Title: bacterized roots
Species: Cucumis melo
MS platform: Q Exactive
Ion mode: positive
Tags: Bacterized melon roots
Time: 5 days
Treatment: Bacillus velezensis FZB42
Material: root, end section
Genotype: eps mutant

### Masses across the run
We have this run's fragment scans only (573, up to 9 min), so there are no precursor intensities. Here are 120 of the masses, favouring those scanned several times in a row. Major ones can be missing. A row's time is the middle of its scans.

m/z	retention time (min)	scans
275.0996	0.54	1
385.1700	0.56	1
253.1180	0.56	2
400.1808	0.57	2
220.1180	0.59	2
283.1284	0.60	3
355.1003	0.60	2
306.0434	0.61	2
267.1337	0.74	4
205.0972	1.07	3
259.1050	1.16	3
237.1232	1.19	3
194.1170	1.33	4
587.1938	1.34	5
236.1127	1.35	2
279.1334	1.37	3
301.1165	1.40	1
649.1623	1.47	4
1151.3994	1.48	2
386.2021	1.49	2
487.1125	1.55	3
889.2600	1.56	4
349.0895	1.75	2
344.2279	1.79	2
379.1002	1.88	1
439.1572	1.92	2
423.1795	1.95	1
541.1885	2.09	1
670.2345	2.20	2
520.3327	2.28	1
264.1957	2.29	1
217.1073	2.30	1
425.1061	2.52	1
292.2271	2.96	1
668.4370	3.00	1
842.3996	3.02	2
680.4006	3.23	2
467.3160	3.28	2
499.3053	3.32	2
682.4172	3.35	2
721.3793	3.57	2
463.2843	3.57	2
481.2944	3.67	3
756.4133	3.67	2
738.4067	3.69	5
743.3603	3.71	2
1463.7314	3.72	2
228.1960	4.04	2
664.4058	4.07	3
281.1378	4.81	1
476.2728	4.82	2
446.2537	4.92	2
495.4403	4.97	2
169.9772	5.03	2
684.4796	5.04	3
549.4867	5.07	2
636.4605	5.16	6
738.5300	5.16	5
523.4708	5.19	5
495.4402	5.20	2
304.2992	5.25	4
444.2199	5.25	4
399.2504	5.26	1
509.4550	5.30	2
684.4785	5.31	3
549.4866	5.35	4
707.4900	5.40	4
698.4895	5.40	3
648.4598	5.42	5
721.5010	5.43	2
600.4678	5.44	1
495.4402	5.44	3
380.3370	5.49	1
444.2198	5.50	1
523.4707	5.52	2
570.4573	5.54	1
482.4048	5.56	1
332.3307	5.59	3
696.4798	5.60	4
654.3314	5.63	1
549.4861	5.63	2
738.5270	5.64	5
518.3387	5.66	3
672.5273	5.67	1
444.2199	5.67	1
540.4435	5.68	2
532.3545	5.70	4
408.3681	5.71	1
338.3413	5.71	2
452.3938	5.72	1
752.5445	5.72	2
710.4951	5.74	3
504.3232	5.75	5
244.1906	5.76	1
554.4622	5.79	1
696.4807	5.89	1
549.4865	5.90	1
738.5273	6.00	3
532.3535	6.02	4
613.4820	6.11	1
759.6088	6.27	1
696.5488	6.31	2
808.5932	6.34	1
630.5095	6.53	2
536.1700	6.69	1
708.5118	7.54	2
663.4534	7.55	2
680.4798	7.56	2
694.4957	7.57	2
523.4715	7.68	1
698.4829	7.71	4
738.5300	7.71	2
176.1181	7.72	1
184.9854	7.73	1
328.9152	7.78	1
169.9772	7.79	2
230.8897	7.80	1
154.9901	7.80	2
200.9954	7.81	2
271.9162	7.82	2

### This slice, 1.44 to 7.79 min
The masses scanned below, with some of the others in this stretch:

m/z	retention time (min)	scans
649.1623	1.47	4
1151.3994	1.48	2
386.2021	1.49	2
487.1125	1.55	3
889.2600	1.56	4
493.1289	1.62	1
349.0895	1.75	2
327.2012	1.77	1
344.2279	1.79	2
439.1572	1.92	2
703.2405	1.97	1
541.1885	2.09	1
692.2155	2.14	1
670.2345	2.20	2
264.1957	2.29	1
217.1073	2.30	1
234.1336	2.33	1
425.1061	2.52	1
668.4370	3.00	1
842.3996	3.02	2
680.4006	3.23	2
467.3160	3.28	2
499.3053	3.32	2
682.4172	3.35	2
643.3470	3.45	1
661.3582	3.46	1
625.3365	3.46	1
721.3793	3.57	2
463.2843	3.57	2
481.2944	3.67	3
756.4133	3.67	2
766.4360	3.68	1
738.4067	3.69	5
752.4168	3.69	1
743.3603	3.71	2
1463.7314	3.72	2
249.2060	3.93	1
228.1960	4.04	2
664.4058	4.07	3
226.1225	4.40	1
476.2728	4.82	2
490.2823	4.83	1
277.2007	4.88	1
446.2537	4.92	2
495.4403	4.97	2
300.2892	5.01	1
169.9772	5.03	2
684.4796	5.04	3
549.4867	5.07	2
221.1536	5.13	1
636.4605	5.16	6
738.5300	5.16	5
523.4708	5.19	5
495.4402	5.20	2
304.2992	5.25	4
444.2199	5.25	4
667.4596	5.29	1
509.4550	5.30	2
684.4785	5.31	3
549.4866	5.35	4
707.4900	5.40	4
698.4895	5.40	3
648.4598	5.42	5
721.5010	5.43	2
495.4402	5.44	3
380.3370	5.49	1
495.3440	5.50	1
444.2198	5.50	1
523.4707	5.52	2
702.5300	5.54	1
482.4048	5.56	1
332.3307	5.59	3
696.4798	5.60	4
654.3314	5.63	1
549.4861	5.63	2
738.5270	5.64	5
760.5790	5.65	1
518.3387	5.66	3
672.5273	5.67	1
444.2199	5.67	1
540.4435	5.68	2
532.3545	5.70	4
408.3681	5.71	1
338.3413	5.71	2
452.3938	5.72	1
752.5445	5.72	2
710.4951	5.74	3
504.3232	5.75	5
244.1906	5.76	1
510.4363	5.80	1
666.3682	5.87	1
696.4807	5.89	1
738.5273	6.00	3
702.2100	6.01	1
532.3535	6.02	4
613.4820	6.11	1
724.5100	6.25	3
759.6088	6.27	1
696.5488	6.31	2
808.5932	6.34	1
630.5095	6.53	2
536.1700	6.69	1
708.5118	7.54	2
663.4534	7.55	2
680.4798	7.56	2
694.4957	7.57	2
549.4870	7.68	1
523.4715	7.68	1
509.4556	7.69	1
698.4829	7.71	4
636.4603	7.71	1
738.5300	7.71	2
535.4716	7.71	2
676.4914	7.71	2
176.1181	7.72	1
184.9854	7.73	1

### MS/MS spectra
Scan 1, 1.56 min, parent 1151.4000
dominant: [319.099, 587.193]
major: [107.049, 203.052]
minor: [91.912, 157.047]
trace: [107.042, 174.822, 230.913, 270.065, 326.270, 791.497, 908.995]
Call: Composition C48H72NaO30+; not identified further. (p = 0.95)

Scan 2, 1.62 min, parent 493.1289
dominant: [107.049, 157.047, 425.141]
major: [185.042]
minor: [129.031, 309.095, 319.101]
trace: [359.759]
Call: Fragments with one fitting formula: 107.049 C7H7O+. Ranked ion formulas (unconfirmed): C25H26NaO7S+ 0.40. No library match.

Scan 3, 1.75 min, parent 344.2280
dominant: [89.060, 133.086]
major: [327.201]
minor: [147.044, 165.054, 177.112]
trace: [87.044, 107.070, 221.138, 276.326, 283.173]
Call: Fragments: 327.201 C14H31O8+, 177.112 C8H17O4+, 165.054 C9H9O3+, 147.044 C9H7O2+, 133.086 C6H13O3+, 89.060 C4H9O2+. [M+NH4]+ of C14H30O8: heptaethylene glycol, OCCOCCOCCOCCOCCOCCOCCO. (p = 0.96).
Structure candidates for C14H30O8 [M+NH4]+, most likely first: 0.96 heptaethylene glycol, OCCOCCOCCOCCOCCOCCOCCO; 0.04 none of these

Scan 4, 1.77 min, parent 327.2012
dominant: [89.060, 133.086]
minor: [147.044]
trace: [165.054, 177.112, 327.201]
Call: Elutes with scan 3, and the two masses fit one molecule, C14H30O8, as [M+NH4]+ there and [M+H]+ here. So this ion is probably C14H31O8+.

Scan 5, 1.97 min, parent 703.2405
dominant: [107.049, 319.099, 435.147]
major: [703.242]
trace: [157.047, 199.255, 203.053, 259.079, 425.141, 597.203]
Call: Fragment formulas: 435.147 C16H28NaO12+, 319.099 C11H20NaO9+. C29H44NaO18+; most likely C29H44O18 as [M+Na]+. No structure assigned. (p = 0.96)

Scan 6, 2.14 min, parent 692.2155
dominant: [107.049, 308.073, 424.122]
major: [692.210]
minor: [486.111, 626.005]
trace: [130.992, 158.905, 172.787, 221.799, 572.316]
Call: Composition C30H39NNaO16+; not identified further. Another ion of the same compound would help confirm this. (p = 0.97)

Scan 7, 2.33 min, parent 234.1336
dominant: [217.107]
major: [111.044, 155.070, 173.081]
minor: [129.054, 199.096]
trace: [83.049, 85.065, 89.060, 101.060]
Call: Composition C10H20NO5+; not identified further. (p = 1.00)

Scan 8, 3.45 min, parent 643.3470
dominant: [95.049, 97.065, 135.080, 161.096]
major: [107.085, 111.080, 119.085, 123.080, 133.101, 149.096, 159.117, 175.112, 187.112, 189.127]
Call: Assigned ions: 175.112 C12H15O+, 161.096 C11H13O+, 149.096 C10H13O+, 135.080 C9H11O+, 97.065 C6H9O+, 95.049 C6H7O+. Composition C36H51O10+; not identified further. (p = 0.94)

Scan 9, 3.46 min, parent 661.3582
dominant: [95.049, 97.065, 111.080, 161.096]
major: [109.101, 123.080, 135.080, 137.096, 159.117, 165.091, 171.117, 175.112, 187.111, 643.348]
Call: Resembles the [M+H-H2O]+ spectrum of 3-Epi-Isocucurbitacin D (CC(C)(O)C=CC(=O)C(C)(O)C1C(O)CC2(C)C3CC=C4C(CC(=O)C(O)C4(C)C)C3(C)C(=O)CC12C, m/z 499.3054); the precursor differs by +C6H10O5. 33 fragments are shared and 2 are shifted. Ion formula C36H53O11+. Treat the relationship as a lead only.

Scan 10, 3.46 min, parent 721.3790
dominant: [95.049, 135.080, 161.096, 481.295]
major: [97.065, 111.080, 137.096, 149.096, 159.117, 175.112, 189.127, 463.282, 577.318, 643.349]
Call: Level 3: C38H56O13 | [M+H]+ | Cucurbitacin B 2-O-beta-D-glucoside or isomer | CC(=O)OC(C)(C)C=CC(=O)C(C)(O)C1C(O)CC2(C)C3CC=C4C(CC(OC5OC(CO)C(O)C(O)C5O)C(=O)C4(C)C)C3(C)C(=O)CC12C

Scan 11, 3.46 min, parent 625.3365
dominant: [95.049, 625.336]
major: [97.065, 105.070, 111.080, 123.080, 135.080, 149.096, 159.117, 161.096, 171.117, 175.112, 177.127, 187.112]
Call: Composition C36H49O9+; not identified further. (p = 0.91)

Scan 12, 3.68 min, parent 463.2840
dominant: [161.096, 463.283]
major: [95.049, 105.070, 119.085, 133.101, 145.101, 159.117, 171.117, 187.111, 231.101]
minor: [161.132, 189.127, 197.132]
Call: Composition C30H39O4+; not identified further. (p = 0.90)

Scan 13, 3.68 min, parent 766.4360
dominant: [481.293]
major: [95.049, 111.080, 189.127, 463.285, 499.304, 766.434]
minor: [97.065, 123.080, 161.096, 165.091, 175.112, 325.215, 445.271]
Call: C40H64NO13+; most likely C40H60O13 as [M+NH4]+. No structure assigned. (p = 0.94)

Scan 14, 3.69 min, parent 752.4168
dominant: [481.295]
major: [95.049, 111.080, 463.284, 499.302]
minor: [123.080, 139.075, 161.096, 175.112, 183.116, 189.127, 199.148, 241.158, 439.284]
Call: Fragments: 481.295 C30H41O5+, 189.127 C13H17O+, 161.096 C11H13O+, 123.080 C8H11O+, 111.080 C7H11O+, 95.049 C6H7O+. C39H62NO13+; most likely C39H58O13 as [M+NH4]+. No structure assigned. (p = 0.91) Class: Steroids and steroid derivatives.

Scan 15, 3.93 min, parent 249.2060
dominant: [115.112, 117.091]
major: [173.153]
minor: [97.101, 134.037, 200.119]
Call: C13H29O4+; most likely C13H28O4 as [M+H]+. No structure assigned. (p = 0.98)

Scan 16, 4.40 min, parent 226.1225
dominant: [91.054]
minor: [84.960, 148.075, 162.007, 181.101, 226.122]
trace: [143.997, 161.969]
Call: Fragments: 181.101 C14H13+, 91.054 C7H7+. Composition C15H16NO+; not identified further. (p = 1.00)

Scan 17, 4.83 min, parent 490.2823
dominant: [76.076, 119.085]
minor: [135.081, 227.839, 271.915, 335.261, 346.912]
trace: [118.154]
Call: Fragments with one fitting formula: 135.081 C9H11O+, 119.085 C9H11+, 76.076 C3H10NO+. Ranked ion formulas (unconfirmed): C24H44NO7S+ 0.49. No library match.

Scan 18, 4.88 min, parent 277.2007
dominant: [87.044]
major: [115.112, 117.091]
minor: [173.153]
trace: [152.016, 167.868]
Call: C14H29O5+; most likely C14H28O5 as [M+H]+. No structure assigned. (p = 0.99)

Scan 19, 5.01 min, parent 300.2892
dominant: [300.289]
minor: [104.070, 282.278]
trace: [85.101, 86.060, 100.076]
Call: C18H38NO2+; most likely C18H37NO2 as [M+H]+. No structure assigned. (p = 0.80)

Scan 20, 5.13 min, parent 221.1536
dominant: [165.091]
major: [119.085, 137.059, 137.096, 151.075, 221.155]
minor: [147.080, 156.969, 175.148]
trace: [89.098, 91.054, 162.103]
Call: Assigned product ions: 165.091 C10H13O2+, 137.059 C8H9O2+. Composition C14H21O2+; not identified further. (p = 1.00)

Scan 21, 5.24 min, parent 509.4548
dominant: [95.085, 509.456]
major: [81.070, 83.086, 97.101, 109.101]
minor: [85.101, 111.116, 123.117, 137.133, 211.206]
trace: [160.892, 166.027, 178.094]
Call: Fragment formulas: 95.085 C7H11+, 81.070 C6H9+. Tentative composition C32H61O4+. (p = 0.81)

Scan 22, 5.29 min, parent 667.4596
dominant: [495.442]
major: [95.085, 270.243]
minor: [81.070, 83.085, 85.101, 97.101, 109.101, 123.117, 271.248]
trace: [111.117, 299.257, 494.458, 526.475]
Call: Fragments with one fitting formula: 109.101 C8H13+, 97.101 C7H13+, 95.085 C7H11+, 83.085 C6H11+, 81.070 C6H9+. No formula scored well. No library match.

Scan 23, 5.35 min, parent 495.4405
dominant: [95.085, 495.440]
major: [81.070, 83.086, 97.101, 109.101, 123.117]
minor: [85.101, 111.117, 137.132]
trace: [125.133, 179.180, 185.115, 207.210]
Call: Tentative composition C31H59O4+. (p = 0.80)

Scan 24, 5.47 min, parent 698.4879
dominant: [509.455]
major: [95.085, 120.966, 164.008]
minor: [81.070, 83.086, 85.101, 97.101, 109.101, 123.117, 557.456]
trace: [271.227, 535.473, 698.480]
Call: Tentative composition C35H71NO10P+.

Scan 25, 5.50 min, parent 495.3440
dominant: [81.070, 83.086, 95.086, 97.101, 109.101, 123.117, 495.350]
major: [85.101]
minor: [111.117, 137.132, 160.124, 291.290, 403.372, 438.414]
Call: Tentative composition C30H48NaO4+. Another ion of the same compound would help confirm this. (p = 0.75)

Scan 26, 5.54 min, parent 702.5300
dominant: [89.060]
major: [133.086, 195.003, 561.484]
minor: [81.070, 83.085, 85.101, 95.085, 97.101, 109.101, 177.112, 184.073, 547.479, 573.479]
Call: Fragments with one fitting formula: 133.086 C6H13O3+, 109.101 C8H13+, 95.085 C7H11+, 89.060 C4H9O2+, 85.101 C6H13+. Commonly read as 133.086 (polyethylene glycol unit), 89.060 (polyethylene glycol unit), though other structures fit. No formula scored well. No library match.

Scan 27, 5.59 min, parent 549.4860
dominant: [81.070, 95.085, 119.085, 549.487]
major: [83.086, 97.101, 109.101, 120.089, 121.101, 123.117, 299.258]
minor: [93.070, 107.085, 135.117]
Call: Assigned product ions: 119.085 C9H11+, 95.085 C7H11+, 81.070 C6H9+. C35H65O4+; most likely C35H66O5 as [M+H-H2O]+. No structure assigned. (p = 0.87)

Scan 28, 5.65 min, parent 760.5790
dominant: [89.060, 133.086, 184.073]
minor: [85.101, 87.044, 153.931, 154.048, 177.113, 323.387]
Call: Fragments with one fitting formula: 133.086 C6H13O3+, 89.060 C4H9O2+, 87.044 C4H7O2+, 85.101 C6H13+. Commonly read as 133.086 (polyethylene glycol unit), 89.060 (polyethylene glycol unit), though other structures fit. No formula scored well. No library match.

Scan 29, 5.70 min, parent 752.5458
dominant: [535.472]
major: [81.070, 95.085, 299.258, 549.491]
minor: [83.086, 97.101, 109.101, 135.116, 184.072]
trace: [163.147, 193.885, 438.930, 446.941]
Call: Tentative composition C39H79NO10P+. (p = 0.62)

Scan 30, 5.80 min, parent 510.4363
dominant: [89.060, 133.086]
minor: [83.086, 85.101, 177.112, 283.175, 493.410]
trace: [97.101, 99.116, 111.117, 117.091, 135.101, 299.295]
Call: Fragments: 283.175 C12H27O7+, 85.101 C6H13+. C27H60NO7+; most likely C27H56O7 as [M+NH4]+. No structure assigned. (p = 0.98).
Structure candidates for C27H56O7 [M+NH4]+, most likely first: 0.50 CCCCCCCCCCCCCCCOCCOCCOCCOCCOCCOCCO; 0.50 none of these

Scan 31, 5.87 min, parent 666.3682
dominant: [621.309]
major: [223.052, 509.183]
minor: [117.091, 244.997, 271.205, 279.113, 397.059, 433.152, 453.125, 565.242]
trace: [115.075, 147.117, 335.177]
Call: Precursor loses C2H7N to 621.309. Fragments with one fitting formula: 117.091 C6H13O2+. Ranked ion formulas (unconfirmed): C35H58NO7P2+ 0.25. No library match.

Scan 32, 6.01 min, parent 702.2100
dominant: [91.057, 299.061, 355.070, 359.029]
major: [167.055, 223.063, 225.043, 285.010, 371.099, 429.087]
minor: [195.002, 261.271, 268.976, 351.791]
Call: Likely siloxane background ion. (p = 0.95)

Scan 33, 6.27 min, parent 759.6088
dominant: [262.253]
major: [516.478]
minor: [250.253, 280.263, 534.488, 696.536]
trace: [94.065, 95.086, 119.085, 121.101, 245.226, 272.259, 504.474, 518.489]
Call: Peaks explained: 534.488 C34H64NO3+, 280.263 C18H34NO+, 262.253 C18H32N+. C42H83N2O9+; most likely C42H79NO9 as [M+NH4]+. No structure assigned. (p = 0.92)

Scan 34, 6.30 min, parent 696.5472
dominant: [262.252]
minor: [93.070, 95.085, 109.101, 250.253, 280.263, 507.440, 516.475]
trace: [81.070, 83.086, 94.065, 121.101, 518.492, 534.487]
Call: Fragments with one fitting formula: 109.101 C8H13+, 95.085 C7H11+, 93.070 C7H9+. No formula scored well. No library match.

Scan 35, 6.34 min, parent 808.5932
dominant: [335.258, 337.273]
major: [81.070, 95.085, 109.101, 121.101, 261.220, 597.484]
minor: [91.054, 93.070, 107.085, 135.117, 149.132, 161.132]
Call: Fragments with one fitting formula: 149.132 C11H17+, 121.101 C9H13+, 109.101 C8H13+, 95.085 C7H11+, 81.070 C6H9+. No formula scored well. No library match.

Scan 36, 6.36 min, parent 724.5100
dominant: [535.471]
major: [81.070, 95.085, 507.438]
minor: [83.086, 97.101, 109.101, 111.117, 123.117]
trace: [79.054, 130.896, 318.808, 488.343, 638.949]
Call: Fragments: 535.471 C34H63O4+, 123.117 C9H15+, 97.101 C7H13+, 95.085 C7H11+, 83.086 C6H11+, 81.070 C6H9+. PG 31:1, C37H71O10P, [M+NH4]+; phosphatidylglycerol (or its isomer BMP) by its class-specific fragments.

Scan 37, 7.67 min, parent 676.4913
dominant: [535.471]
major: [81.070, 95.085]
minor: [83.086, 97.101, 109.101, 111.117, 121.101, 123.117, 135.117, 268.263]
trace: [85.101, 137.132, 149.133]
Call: Fragment formulas: 535.471 C34H63O4+, 109.101 C8H13+, 97.101 C7H13+, 95.085 C7H11+, 83.086 C6H11+, 81.070 C6H9+. Fragments are those of a phosphatidylethanolamine. Mass fits PE 31:1, C36H70NO8P, as [M+H]+.

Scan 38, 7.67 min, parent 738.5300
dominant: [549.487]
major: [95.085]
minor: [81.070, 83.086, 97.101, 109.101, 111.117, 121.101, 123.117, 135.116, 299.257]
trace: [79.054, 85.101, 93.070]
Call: Fragments: 549.487 C35H65O4+, 299.257 C18H35O3+, 95.085 C7H11+, 81.070 C6H9+. PG 32:1, C38H73O10P, [M+NH4]+; phosphatidylglycerol (or its isomer BMP) by its class-specific fragments.

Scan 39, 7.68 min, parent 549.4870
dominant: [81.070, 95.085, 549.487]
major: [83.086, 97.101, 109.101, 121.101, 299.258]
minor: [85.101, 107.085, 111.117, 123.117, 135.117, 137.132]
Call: Assigned product ions: 299.258 C18H35O3+, 95.085 C7H11+, 81.070 C6H9+. Composition C35H65O4+; not identified further. (p = 1.00) Class: Glycerolipids.

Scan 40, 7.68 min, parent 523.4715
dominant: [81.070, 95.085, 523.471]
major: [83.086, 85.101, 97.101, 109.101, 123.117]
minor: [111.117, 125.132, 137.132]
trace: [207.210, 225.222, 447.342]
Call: Tentative composition C33H63O4+. (p = 0.66)

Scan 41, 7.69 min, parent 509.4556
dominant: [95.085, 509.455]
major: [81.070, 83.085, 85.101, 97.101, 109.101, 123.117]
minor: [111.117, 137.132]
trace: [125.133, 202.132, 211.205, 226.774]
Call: Tentative composition C32H61O4+. (p = 0.81)

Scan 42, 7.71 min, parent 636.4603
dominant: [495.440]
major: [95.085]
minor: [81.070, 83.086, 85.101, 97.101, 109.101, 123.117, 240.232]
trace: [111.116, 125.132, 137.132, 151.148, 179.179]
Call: Fragments: 495.440 C31H59O4+, 109.101 C8H13+, 95.085 C7H11+, 81.070 C6H9+. Fragments are those of a phosphatidylethanolamine. Mass fits PE 28:0, C33H66NO8P, as [M+H]+.

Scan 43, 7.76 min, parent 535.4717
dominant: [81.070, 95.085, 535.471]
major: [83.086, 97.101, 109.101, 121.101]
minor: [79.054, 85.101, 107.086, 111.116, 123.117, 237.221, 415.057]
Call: Assigned product ions: 97.101 C7H13+, 95.085 C7H11+, 81.070 C6H9+. Tentative composition C34H63O4+.

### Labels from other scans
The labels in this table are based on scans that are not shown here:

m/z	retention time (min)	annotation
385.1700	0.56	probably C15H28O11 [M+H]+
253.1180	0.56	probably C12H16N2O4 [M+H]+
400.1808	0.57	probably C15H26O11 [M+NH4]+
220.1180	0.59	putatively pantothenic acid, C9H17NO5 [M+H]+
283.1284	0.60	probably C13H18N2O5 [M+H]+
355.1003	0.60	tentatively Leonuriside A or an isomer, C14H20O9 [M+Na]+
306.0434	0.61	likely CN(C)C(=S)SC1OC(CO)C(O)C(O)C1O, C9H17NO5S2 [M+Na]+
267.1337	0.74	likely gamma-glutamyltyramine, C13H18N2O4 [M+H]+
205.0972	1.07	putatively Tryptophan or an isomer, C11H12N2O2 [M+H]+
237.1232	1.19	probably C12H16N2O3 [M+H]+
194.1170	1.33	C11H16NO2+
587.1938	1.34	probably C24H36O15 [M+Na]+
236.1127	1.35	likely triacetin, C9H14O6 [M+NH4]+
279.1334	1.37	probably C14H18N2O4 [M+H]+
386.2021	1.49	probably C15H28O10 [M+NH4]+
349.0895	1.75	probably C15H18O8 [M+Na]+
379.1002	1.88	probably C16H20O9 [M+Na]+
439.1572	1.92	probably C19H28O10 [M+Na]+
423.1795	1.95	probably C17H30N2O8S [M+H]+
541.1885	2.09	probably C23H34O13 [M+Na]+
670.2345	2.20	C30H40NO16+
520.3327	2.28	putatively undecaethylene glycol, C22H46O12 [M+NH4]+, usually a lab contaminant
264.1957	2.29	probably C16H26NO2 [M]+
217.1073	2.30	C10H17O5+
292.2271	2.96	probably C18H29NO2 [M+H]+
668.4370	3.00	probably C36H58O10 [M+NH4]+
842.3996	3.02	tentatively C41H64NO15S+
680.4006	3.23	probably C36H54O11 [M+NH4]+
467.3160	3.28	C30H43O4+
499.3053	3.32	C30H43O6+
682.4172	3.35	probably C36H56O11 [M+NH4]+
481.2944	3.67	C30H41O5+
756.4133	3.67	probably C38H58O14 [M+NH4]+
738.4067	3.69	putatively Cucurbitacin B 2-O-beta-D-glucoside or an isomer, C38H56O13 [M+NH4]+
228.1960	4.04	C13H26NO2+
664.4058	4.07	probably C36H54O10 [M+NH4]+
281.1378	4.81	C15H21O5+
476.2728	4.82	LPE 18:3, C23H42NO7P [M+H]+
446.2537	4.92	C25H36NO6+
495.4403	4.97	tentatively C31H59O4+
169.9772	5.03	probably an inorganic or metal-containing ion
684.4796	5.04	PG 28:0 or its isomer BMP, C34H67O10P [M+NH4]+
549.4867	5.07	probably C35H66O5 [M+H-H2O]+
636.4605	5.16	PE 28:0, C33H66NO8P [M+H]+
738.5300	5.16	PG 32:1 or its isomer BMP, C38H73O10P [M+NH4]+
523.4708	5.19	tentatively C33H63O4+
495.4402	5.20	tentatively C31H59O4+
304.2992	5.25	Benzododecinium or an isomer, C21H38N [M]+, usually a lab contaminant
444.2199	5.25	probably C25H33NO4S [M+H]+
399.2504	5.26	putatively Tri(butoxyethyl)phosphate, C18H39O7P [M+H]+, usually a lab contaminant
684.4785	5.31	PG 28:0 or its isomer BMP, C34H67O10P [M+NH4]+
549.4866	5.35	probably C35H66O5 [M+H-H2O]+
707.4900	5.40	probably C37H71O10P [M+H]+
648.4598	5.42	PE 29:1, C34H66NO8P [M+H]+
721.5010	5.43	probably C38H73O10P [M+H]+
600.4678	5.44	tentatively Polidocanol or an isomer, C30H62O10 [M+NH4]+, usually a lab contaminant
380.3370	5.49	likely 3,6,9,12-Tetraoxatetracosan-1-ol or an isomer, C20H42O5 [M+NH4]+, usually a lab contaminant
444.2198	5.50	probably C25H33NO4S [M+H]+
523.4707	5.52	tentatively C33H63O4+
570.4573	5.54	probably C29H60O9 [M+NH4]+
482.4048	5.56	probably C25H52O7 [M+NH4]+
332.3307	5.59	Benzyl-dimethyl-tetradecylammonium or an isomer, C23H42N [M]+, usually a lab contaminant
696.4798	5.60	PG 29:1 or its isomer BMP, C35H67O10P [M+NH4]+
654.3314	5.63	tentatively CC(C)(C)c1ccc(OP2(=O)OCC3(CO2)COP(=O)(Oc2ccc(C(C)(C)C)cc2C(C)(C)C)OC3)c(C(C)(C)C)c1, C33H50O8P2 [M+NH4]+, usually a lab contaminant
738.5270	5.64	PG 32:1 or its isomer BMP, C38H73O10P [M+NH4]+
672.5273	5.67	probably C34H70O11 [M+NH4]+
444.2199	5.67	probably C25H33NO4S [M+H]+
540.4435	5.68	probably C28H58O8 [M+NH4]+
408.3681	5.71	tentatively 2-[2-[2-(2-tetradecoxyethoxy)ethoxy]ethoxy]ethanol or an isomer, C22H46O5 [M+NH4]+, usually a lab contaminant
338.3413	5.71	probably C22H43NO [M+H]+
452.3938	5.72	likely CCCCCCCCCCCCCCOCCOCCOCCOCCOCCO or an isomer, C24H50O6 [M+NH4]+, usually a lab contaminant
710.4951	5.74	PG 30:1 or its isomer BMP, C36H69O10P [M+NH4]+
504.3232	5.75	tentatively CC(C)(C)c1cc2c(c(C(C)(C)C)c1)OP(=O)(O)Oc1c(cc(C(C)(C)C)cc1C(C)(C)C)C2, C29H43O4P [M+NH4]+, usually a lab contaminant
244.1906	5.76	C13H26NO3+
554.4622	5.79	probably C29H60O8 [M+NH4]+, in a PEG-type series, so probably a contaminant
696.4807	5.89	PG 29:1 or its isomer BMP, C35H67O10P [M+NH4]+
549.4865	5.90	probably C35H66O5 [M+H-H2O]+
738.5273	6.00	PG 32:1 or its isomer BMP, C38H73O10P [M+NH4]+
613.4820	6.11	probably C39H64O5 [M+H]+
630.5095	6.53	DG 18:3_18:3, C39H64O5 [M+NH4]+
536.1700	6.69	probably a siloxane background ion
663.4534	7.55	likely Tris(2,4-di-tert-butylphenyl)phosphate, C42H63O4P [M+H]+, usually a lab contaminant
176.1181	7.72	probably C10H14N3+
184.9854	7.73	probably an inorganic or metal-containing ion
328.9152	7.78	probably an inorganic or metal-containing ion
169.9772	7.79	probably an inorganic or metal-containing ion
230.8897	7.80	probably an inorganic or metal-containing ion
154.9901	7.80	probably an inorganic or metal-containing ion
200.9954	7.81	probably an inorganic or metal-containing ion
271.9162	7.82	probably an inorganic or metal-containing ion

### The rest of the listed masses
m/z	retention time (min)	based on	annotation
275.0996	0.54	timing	probably [M+Na]+ of the molecule that gives 253.1180 (C12H16N2O4)
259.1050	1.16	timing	probably [M+Na]+ of the molecule that gives 237.1232 (C12H16N2O3)
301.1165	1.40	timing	probably [M+Na]+ of the molecule that gives 279.1334 (C14H18N2O4)
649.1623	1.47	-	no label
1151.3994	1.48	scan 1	C48H72NaO30+
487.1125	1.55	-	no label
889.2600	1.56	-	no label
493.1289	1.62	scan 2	no label
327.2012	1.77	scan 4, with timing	probably [M+H]+ of the molecule that gives 344.2279 (heptaethylene glycol), usually a lab contaminant
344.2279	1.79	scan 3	heptaethylene glycol, C14H30O8 [M+NH4]+, usually a lab contaminant
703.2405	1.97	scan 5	probably C29H44O18 [M+Na]+
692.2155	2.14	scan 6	probably C30H39NNaO16+
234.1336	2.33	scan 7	C10H20NO5+
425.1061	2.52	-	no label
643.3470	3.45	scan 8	C36H51O10+
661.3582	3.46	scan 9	C36H53O11+
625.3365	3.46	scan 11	C36H49O9+
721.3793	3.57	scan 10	tentatively Cucurbitacin B 2-O-beta-D-glucoside or an isomer, C38H56O13 [M+H]+
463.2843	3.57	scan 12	C30H39O4+
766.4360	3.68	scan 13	probably C40H60O13 [M+NH4]+
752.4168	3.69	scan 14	probably C39H58O13 [M+NH4]+
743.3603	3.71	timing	probably [M+Na]+ of the molecule that gives 738.4067 (putatively Cucurbitacin B 2-O-beta-D-glucoside or an isomer)
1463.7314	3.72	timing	probably [2M+Na]+ of the molecule that gives 738.4067 (putatively Cucurbitacin B 2-O-beta-D-glucoside or an isomer)
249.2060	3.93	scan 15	probably C13H28O4 [M+H]+
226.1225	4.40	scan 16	C15H16NO+
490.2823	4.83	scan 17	no label
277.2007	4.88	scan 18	probably C14H28O5 [M+H]+
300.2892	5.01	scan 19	probably C18H37NO2 [M+H]+
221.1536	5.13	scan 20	C14H21O2+
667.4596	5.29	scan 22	no label
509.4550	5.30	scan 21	tentatively C32H61O4+
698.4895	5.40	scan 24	perhaps an isotope peak of C35H71NO10P+
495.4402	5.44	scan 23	tentatively C31H59O4+
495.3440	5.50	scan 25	tentatively C30H48NaO4+
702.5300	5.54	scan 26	no label
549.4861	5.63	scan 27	probably C35H66O5 [M+H-H2O]+
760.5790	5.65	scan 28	no label
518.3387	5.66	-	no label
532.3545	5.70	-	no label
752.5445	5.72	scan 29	tentatively C39H79NO10P+
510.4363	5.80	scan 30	probably C27H56O7 [M+NH4]+, in a PEG-type series, so probably a contaminant
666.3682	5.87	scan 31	no label
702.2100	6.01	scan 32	probably a siloxane background ion
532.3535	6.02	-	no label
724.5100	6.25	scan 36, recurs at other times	PG 31:1 or its isomer BMP, C37H71O10P [M+NH4]+ (perhaps background, or a peak's tail)
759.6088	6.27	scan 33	probably C42H79NO9 [M+NH4]+
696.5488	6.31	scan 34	no label
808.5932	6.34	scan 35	no label
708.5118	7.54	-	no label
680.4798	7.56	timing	probably [M+NH4]+ of the molecule that gives 663.4534 (likely Tris(2,4-di-tert-butylphenyl)phosphate), usually a lab contaminant
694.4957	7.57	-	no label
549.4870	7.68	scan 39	C35H65O4+
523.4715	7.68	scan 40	tentatively C33H63O4+
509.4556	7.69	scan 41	tentatively C32H61O4+
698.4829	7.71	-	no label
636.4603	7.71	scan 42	PE 28:0, C33H66NO8P [M+H]+
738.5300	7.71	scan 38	PG 32:1 or its isomer BMP, C38H73O10P [M+NH4]+
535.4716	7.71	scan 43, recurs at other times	tentatively C34H63O4+ (perhaps background, or a peak's tail)
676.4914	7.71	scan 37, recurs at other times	PE 31:1, C36H70NO8P [M+H]+ (perhaps background, or a peak's tail)

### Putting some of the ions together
- At 0.56 min, 2 masses probably come from one molecule, C12H16N2O4: 253.1180 [M+H]+ and 275.0996 [M+Na]+.
- At 1.19 min, 2 masses probably come from one molecule, C12H16N2O3: 237.1232 [M+H]+ and 259.1050 [M+Na]+.
- At 1.37 min, 2 masses probably come from one molecule, C14H18N2O4: 279.1334 [M+H]+ and 301.1165 [M+Na]+.
- At 1.79 min, 2 masses probably come from one molecule, heptaethylene glycol (C14H30O8), usually a lab contaminant: 344.2279 [M+NH4]+ and 327.2012 [M+H]+.
- At 3.69 min, 3 masses probably come from one molecule, putatively Cucurbitacin B 2-O-beta-D-glucoside or an isomer (C38H56O13): 738.4067 [M+NH4]+, 743.3603 [M+Na]+ and 1463.7314 [2M+Na]+.
- At 7.55 min, 2 masses probably come from one molecule, likely Tris(2,4-di-tert-butylphenyl)phosphate (C42H63O4P), usually a lab contaminant: 663.4534 [M+H]+ and 680.4798 [M+NH4]+.